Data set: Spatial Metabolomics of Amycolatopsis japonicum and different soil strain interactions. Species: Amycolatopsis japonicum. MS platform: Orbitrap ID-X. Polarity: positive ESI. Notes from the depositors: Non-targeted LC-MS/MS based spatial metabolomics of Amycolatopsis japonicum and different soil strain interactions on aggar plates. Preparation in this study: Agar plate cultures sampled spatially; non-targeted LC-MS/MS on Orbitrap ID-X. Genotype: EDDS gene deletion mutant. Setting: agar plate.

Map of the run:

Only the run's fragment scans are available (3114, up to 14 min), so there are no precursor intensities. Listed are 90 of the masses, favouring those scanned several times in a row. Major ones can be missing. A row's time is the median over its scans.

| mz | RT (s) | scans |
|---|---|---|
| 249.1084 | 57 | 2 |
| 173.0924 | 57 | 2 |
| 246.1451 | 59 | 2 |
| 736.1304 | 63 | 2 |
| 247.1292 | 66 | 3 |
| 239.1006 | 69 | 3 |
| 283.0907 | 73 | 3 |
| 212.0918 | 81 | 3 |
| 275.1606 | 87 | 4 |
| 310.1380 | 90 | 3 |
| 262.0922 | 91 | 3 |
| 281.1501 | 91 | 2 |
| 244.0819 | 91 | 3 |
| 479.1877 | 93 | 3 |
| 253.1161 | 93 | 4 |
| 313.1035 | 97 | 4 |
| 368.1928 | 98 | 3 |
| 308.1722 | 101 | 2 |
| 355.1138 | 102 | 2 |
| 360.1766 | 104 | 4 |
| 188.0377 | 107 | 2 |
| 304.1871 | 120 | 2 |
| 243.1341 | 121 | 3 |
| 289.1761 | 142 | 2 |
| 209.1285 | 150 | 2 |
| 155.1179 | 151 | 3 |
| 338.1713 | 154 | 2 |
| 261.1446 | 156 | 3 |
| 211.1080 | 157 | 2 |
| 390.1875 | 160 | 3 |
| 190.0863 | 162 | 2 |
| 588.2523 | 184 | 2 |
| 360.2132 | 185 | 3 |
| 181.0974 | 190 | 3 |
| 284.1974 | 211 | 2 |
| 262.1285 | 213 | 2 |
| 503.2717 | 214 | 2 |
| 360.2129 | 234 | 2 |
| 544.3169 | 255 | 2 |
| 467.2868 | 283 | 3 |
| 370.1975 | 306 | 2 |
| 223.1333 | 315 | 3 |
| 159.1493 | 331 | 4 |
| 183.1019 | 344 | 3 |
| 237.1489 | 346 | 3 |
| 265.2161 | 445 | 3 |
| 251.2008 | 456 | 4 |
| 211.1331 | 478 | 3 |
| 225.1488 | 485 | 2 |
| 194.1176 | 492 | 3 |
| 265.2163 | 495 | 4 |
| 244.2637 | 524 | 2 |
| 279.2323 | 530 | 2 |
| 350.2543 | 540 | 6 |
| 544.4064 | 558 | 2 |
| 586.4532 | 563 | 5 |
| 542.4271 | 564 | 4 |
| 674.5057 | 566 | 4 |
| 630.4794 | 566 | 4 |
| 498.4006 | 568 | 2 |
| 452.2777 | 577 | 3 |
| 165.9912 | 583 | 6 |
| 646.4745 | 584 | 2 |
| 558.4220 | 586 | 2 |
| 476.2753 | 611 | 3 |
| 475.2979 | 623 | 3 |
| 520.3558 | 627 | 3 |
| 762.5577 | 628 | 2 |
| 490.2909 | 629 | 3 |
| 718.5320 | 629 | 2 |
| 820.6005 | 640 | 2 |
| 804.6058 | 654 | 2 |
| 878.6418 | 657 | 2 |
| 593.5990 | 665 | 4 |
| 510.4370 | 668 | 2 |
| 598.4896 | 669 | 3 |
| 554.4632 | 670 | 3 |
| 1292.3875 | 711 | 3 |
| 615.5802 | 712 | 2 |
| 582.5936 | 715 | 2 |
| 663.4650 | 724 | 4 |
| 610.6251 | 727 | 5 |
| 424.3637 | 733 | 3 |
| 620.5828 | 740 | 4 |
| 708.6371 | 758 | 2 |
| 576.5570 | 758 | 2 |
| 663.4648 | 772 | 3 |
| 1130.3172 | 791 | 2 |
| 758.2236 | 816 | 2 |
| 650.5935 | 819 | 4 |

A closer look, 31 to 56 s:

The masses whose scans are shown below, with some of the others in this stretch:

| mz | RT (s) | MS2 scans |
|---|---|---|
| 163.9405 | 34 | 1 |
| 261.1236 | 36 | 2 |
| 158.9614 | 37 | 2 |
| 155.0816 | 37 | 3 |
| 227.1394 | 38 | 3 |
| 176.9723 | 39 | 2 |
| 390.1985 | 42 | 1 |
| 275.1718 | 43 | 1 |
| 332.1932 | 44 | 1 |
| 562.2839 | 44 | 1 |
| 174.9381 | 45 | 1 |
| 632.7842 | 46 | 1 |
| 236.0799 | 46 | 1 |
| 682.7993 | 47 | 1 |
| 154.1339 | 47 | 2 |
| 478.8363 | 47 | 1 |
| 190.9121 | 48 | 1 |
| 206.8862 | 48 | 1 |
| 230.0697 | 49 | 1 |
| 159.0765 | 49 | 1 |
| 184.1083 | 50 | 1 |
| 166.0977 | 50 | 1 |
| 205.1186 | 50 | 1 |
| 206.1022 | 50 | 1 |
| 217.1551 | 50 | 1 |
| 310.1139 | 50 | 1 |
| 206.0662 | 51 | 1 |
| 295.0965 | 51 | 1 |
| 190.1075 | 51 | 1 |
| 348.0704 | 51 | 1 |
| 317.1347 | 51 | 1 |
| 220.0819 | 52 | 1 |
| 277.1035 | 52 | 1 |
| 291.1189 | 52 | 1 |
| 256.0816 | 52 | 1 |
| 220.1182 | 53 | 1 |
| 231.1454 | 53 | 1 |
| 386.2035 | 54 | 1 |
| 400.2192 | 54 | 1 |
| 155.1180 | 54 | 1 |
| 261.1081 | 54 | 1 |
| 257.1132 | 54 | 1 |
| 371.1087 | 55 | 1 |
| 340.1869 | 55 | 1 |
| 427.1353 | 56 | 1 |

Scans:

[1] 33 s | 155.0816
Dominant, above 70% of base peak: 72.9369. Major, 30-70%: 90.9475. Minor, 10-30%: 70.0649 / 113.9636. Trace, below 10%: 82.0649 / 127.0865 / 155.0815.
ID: Ion formula probably C7H11N2O2+. Much of the strong signal is not assigned to this ion.

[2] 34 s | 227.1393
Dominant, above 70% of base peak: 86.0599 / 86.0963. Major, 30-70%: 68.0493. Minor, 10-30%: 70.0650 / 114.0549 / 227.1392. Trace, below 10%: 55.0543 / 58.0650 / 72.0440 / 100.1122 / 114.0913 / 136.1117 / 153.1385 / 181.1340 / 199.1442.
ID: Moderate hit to cyclo(L-Leu-L-4-Hyp), CC(C)CC1NC(=O)C2CC(O)CN2C1=O; C11H18N2O3 as [M+H]+. The formula is firmer than the structure. (Organic acids and derivatives / Carboxylic acids and derivatives).
Peaks:
- 227.1392 C11H19N2O3+ precursor
- 199.1442 C10H19N2O2+ (CO lost)
- 181.1340 C10H17N2O+ (CH2O2 lost)
- 153.1385 C9H17N2+ (C2H2O3 lost)
- 136.1117 C9H14N+ (C2H5NO3 lost)
- 114.0913 C6H12NO+
- 114.0549 C5H8NO2+
- 86.0963 C5H12N+
- 86.0599 C4H8NO+
- 68.0493 C4H6N+

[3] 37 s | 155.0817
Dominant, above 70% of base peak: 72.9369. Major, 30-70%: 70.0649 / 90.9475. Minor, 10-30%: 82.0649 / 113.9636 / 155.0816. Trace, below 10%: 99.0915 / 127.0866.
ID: Ion formula probably C7H11N2O2+. Much of the strong signal is not assigned to this ion.

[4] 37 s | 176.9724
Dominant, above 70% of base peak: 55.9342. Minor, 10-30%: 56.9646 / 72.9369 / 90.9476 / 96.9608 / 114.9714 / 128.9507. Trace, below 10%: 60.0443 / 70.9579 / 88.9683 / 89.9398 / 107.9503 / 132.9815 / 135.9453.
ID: Likely inorganic or metal-containing ion.

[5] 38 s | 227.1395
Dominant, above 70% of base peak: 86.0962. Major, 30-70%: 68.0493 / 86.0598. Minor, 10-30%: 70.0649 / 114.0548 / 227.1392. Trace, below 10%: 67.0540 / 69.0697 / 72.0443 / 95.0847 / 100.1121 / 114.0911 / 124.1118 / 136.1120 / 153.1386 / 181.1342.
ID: [M+H]+ of C11H18N2O3. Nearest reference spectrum cyclo(L-Leu-L-4-Hyp), CC(C)CC1NC(=O)C2CC(O)CN2C1=O; the fit is partial, so an isomer is as likely. Class: Organic acids and derivatives / Carboxylic acids and derivatives.
Peaks:
- 227.1392 C11H19N2O3+ precursor
- 181.1342 C10H17N2O+ (CH2O2 lost)
- 153.1386 C9H17N2+ (C2H2O3 lost)
- 136.1120 C9H14N+ (C2H5NO3 lost)
- 114.0911 C6H12NO+
- 114.0548 C5H8NO2+
- 86.0962 C5H12N+
- 86.0598 C4H8NO+
- 68.0493 C4H6N+

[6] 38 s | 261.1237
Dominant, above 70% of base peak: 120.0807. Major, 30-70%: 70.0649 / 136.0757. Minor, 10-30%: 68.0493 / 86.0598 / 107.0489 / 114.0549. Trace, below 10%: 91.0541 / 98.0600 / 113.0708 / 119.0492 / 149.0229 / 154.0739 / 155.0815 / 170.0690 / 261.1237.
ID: Ion formula C14H17N2O3+; adduct and structure open. Class: Carboxylic acids and derivatives.
Peaks:
- 261.1237 C14H17N2O3+ precursor
- 155.0815 C7H11N2O2+
- 136.0757 C8H10NO+
- 120.0807 C8H10N+
- 119.0492 C8H7O+
- 114.0549 C5H8NO2+
- 107.0489 C7H7O+
- 98.0600 C5H8NO+
- 86.0598 C4H8NO+
- 70.0649 C4H8N+
- 68.0493 C4H6N+

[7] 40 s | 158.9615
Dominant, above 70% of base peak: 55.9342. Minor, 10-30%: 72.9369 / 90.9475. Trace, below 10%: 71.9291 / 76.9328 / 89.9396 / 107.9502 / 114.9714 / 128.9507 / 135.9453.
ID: Likely salt cluster ion.

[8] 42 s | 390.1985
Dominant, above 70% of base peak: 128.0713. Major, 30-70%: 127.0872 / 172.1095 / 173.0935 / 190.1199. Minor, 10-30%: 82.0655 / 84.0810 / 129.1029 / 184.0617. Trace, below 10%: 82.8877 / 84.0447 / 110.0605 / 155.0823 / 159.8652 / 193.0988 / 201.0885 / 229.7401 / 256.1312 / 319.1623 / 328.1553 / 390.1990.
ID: Ion C15H28N5O7+, likely [M+H]+ of C15H27N5O7; structure open. Class: Carboxylic acids and derivatives.
Structure candidates for C15H27N5O7 [M+H]+, most likely first:
- CC(N)C(=O)NC(CCC(=O)NC(CCCC(N)C(N)=O)C(=O)O)C(=O)O (in silico), p=0.18
- CC(N)C(=O)NC(CCC(=O)NC(CCCC(N)C(=O)O)C(=O)O)C(N)=O, p=0.03
- other, p=0.79
Peaks:
- 390.1990 C15H28N5O7+ precursor
- 184.0617 C9H6N5+
- 155.0823 C7H11N2O2+
- 129.1029 C6H13N2O+
- 128.0713 C6H10NO2+
- 127.0872 C6H11N2O+
- 84.0810 C5H10N+
- 84.0447 C4H6NO+
- 82.0655 C5H8N+

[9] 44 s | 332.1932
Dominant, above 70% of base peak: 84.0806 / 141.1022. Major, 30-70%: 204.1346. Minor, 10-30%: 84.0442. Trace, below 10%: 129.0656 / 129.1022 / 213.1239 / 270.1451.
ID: Ion formula probably C13H26N5O5+.
Structure candidates for C13H25N5O5 [M+H]+, most likely first:
- Gln-Gly-Lys, NCCCCC(NC(=O)CNC(=O)C(N)CCC(N)=O)C(=O)O, p=0.12
- Lys-Gly-Gln, NCCCCC(N)C(=O)NCC(=O)NC(CCC(N)=O)C(=O)O, p=0.08
- Gly-Lys-Gln, NCCCCC(NC(=O)CN)C(=O)NC(CCC(N)=O)C(=O)O, p=0.07
- other, p=0.73
Peaks:
- 270.1451 C12H20N3O4+ (CH6N2O lost)
- 204.1346 C8H18N3O3+
- 141.1022 C7H13N2O+
- 129.1022 C6H13N2O+
- 129.0656 C5H9N2O2+
- 84.0806 C5H10N+
- 84.0442 C4H6NO+

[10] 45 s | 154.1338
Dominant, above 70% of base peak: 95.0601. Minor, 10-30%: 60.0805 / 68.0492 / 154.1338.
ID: Tentatively 2-(1H-imidazol-5-yl)ethyl-trimethylazanium, C[N+](C)(C)CCc1cnc[nH]1 (C8H16N3, [M]+).
Structure candidates for C8H16N3 [M]+, most likely first:
- 2-(1H-imidazol-5-yl)ethyl-trimethylazanium, C[N+](C)(C)CCc1cnc[nH]1, p=0.64
- other, p=0.36
Peaks:
- 154.1338 C8H16N3+ precursor
- 95.0601 C5H7N2+ (C3H9N lost)
- 68.0492 C4H6N+ (C4H10N2 lost)
- 60.0805 C3H10N+ (C5H6N2 lost)

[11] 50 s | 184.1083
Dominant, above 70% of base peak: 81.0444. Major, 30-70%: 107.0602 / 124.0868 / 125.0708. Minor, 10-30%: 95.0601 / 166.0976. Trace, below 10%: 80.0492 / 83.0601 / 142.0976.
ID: Ion C8H14N3O2+, likely [M+H]+ of C8H13N3O2; structure open.
Structure candidates for C8H13N3O2 [M+H]+, most likely first:
- N-[(2S)-1-hydroxy-3-(1H-imidazol-5-yl)propan-2-yl]acetamide, CC(=O)NC(CO)Cc1c[nH]cn1 (in silico), p=0.21
- other, p=0.79
Peaks:
- 166.0976 C8H12N3O+ (H2O lost)
- 142.0976 C6H12N3O+ (C2H2O lost)
- 125.0708 C6H9N2O+ (C2H5NO lost)
- 124.0868 C6H10N3+ (C2H4O2 lost)
- 107.0602 C6H7N2+ (C2H7NO2 lost)
- 95.0601 C5H7N2+ (C3H7NO2 lost)
- 81.0444 C4H5N2+
- 80.0492 C5H6N+

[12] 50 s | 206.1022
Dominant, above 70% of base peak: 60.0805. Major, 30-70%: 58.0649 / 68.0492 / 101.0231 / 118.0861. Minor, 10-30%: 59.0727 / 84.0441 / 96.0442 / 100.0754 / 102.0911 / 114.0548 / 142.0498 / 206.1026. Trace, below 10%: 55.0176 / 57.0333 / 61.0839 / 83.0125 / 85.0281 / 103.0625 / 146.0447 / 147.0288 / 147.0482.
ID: Ion formula C8H16NO5+; adduct and structure open.
Peaks:
- 206.1026 C8H16NO5+ precursor
- 147.0288 C5H7O5+ (C3H9N lost)
- 146.0447 C5H8NO4+ (C3H8O lost)
- 142.0498 C6H8NO3+
- 118.0861 C5H12NO2+ (C3H4O3 lost)
- 114.0548 C5H8NO2+ (C3H8O3 lost)
- 102.0911 C5H12NO+
- 101.0231 C4H5O3+
- 100.0754 C5H10NO+
- 96.0442 C5H6NO+
- 85.0281 C4H5O2+
- 84.0441 C4H6NO+
- 83.0125 C4H3O2+
- 68.0492 C4H6N+
- 60.0805 C3H10N+
- 58.0649 C3H8N+
- 57.0333 C3H5O+
- 55.0176 C3H3O+

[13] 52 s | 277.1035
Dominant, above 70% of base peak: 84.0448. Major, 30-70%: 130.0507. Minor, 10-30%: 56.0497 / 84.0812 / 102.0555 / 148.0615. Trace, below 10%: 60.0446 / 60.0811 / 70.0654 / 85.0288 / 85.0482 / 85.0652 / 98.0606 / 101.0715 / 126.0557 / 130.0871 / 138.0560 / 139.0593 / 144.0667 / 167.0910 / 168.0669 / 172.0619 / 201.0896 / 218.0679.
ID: Ion C10H17N2O7+, likely [M+H]+ of C10H16N2O7; structure open. Class: Carboxylic acids and derivatives.
Peaks:
- 167.0910 C6H15O5+
- 139.0593 C4H11O5+
- 130.0507 C5H8NO3+
- 102.0555 C4H8NO2+
- 101.0715 C4H9N2O+
- 85.0288 C4H5O2+
- 84.0812 C5H10N+
- 84.0448 C4H6NO+
- 60.0811 C3H10N+
- 56.0497 C3H6N+

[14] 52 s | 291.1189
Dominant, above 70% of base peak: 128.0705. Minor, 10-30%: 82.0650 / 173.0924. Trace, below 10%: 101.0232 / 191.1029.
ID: Tentatively N-succinyl-LL-2,6-diaminopimelic acid, NC(CCCC(NC(=O)CCC(=O)O)C(=O)O)C(=O)O (C11H18N2O7, [M+H]+). Class: Carboxylic acids and derivatives.
Structure candidates for C11H18N2O7 [M+H]+, most likely first:
- N-succinyl-LL-2,6-diaminopimelic acid, NC(CCCC(NC(=O)CCC(=O)O)C(=O)O)C(=O)O, p=0.68
- other, p=0.32
Peaks:
- 191.1029 C7H15N2O4+
- 173.0924 C7H13N2O3+
- 128.0705 C6H10NO2+
- 101.0232 C4H5O3+
- 82.0650 C5H8N+

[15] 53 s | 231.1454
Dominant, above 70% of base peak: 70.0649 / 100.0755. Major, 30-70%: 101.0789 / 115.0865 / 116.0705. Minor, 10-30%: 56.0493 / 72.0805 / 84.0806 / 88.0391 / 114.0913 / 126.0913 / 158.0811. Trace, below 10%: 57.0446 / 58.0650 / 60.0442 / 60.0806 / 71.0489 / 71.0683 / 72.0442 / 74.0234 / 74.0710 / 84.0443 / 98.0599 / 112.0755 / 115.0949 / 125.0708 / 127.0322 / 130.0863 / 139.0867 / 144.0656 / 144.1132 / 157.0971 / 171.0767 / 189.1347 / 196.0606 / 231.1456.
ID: Ion C9H19N4O3+, likely [M+H]+ of C9H18N4O3; structure open. Class: Carboxylic acids and derivatives.
Peaks:
- 231.1456 C9H19N4O3+ precursor
- 171.0767 C7H11N2O3+ (C2H8N2 lost)
- 158.0811 C7H12NO3+ (C2H7N3 lost)
- 157.0971 C7H13N2O2+ (C2H6N2O lost)
- 144.0656 C6H10NO3+ (C3H9N3 lost)
- 126.0913 C7H12NO+
- 125.0708 C6H9N2O+
- 116.0705 C5H10NO2+
- 115.0865 C5H11N2O+
- 114.0913 C6H12NO+
- 112.0755 C6H10NO+
- 100.0755 C5H10NO+
- 88.0391 C3H6NO2+
- 84.0806 C5H10N+
- 84.0443 C4H6NO+
- 74.0234 C2H4NO2+
- 72.0805 C4H10N+
- 71.0489 C4H7O+
- 70.0649 C4H8N+
- 60.0806 C3H10N+
- 60.0442 C2H6NO+
- 57.0446 C2H5N2+
- 56.0493 C3H6N+

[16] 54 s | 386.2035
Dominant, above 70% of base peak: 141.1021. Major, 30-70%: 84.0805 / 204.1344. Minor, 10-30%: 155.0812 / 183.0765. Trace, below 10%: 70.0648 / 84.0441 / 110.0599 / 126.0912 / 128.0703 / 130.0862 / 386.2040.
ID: Ion C16H28N5O6+, likely [M+H]+ of C16H27N5O6; structure open.
Peaks:
- 386.2040 C16H28N5O6+ precursor
- 204.1344 C8H18N3O3+
- 183.0765 C8H11N2O3+
- 155.0812 C7H11N2O2+
- 141.1021 C7H13N2O+
- 128.0703 C6H10NO2+
- 84.0805 C5H10N+
- 84.0441 C4H6NO+
- 70.0648 C4H8N+

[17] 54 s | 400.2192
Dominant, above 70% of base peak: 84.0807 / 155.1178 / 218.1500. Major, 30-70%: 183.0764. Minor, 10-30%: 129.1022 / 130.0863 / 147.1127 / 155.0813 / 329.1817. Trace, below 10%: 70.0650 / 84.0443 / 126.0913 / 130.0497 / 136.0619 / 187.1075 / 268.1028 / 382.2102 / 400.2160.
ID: Ion C17H30N5O6+, likely [M+H]+ of C17H29N5O6; structure open.
Peaks:
- 400.2160 C17H30N5O6+ precursor
- 329.1817 C14H25N4O5+ (C3H5NO lost)
- 218.1500 C9H20N3O3+
- 183.0764 C8H11N2O3+
- 155.1178 C8H15N2O+
- 155.0813 C7H11N2O2+
- 147.1127 C6H15N2O2+
- 136.0619 C5H6N5+
- 130.0863 C6H12NO2+
- 129.1022 C6H13N2O+
- 126.0913 C7H12NO+
- 84.0807 C5H10N+
- 84.0443 C4H6NO+
- 70.0650 C4H8N+

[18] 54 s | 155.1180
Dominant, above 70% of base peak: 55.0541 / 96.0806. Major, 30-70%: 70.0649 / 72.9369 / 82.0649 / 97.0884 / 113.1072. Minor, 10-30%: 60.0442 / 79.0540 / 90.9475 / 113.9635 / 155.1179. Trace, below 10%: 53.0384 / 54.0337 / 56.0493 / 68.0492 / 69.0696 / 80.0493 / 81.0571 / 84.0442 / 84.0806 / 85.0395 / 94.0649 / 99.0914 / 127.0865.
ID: Ion C8H15N2O+, likely [M+H]+ of C8H14N2O; structure open.
Peaks:
- 155.1179 C8H15N2O+ precursor
- 127.0865 C6H11N2O+ (C2H4 lost)
- 113.1072 C6H13N2+ (C2H2O lost)
- 96.0806 C6H10N+ (C2H5NO lost)
- 94.0649 C6H8N+ (C2H7NO lost)
- 85.0395 C3H5N2O+ (C5H10 lost)
- 84.0806 C5H10N+ (C3H5NO lost)
- 82.0649 C5H8N+ (C3H7NO lost)
- 79.0540 C6H7+ (C2H8N2O lost)
- 70.0649 C4H8N+ (C4H7NO lost)
- 69.0696 C5H9+ (C3H6N2O lost)
- 68.0492 C4H6N+ (C4H9NO lost)
- 60.0442 C2H6NO+ (C6H9N lost)
- 56.0493 C3H6N+ (C5H9NO lost)
- 55.0541 C4H7+
- 53.0384 C4H5+

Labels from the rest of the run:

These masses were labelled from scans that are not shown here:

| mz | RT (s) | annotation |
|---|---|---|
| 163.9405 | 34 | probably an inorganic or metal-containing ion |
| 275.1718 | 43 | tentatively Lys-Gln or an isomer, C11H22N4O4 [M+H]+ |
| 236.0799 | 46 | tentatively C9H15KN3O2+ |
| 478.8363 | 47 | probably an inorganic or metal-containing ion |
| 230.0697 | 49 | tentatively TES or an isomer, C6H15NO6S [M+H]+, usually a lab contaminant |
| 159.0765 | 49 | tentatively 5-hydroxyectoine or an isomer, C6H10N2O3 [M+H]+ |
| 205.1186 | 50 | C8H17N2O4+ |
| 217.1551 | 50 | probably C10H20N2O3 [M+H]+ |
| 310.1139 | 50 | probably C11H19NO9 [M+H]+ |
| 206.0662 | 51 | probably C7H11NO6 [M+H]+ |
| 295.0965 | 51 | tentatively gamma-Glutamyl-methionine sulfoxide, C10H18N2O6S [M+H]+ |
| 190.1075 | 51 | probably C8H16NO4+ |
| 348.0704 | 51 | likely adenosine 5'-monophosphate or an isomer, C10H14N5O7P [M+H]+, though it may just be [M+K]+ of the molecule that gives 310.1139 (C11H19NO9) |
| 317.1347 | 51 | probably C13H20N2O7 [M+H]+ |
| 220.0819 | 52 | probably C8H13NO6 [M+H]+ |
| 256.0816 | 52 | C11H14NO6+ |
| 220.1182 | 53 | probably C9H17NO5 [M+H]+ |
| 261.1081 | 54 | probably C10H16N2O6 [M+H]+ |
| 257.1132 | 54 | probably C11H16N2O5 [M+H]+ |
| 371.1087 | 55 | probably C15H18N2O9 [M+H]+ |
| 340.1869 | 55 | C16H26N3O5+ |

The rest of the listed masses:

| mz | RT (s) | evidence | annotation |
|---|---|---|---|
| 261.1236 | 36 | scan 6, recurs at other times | C14H17N2O3+ (perhaps background, or a peak's tail) |
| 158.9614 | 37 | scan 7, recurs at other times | probably a salt cluster ion (perhaps background, or a peak's tail) |
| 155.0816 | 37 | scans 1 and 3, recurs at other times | tentatively C7H11N2O2+ (the spectrum may be mixed) (perhaps background, or a peak's tail) |
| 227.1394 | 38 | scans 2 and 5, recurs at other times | tentatively cyclo(L-Leu-L-4-Hyp) or an isomer, C11H18N2O3 [M+H]+ (perhaps background, or a peak's tail) |
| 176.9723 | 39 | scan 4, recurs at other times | probably an inorganic or metal-containing ion (perhaps background, or a peak's tail) |
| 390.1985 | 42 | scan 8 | probably C15H27N5O7 [M+H]+ |
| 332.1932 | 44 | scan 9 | tentatively C13H26N5O5+ |
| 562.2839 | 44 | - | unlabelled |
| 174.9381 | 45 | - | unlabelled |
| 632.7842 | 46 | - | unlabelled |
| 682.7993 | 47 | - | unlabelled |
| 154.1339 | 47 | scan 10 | tentatively 2-(1H-imidazol-5-yl)ethyl-trimethylazanium, C8H16N3 [M]+ |
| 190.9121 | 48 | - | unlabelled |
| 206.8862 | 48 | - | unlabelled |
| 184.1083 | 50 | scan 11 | probably C8H13N3O2 [M+H]+ |
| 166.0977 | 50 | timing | probably [M+H-H2O]+ of the molecule that gives 184.1083 (C8H13N3O2) |
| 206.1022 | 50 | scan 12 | C8H16NO5+ |
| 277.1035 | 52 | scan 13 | probably C10H16N2O7 [M+H]+ |
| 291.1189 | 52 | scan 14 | tentatively N-succinyl-LL-2,6-diaminopimelic acid, C11H18N2O7 [M+H]+ |
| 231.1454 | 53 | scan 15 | probably C9H18N4O3 [M+H]+ |
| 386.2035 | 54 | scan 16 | probably C16H27N5O6 [M+H]+ |
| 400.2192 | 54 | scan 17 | probably C17H29N5O6 [M+H]+ |
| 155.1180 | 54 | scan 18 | probably C8H14N2O [M+H]+ |
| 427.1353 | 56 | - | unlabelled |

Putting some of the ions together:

- At 50 s, 2 masses probably come from one molecule, C8H13N3O2: 184.1083 [M+H]+ and 166.0977 [M+H-H2O]+.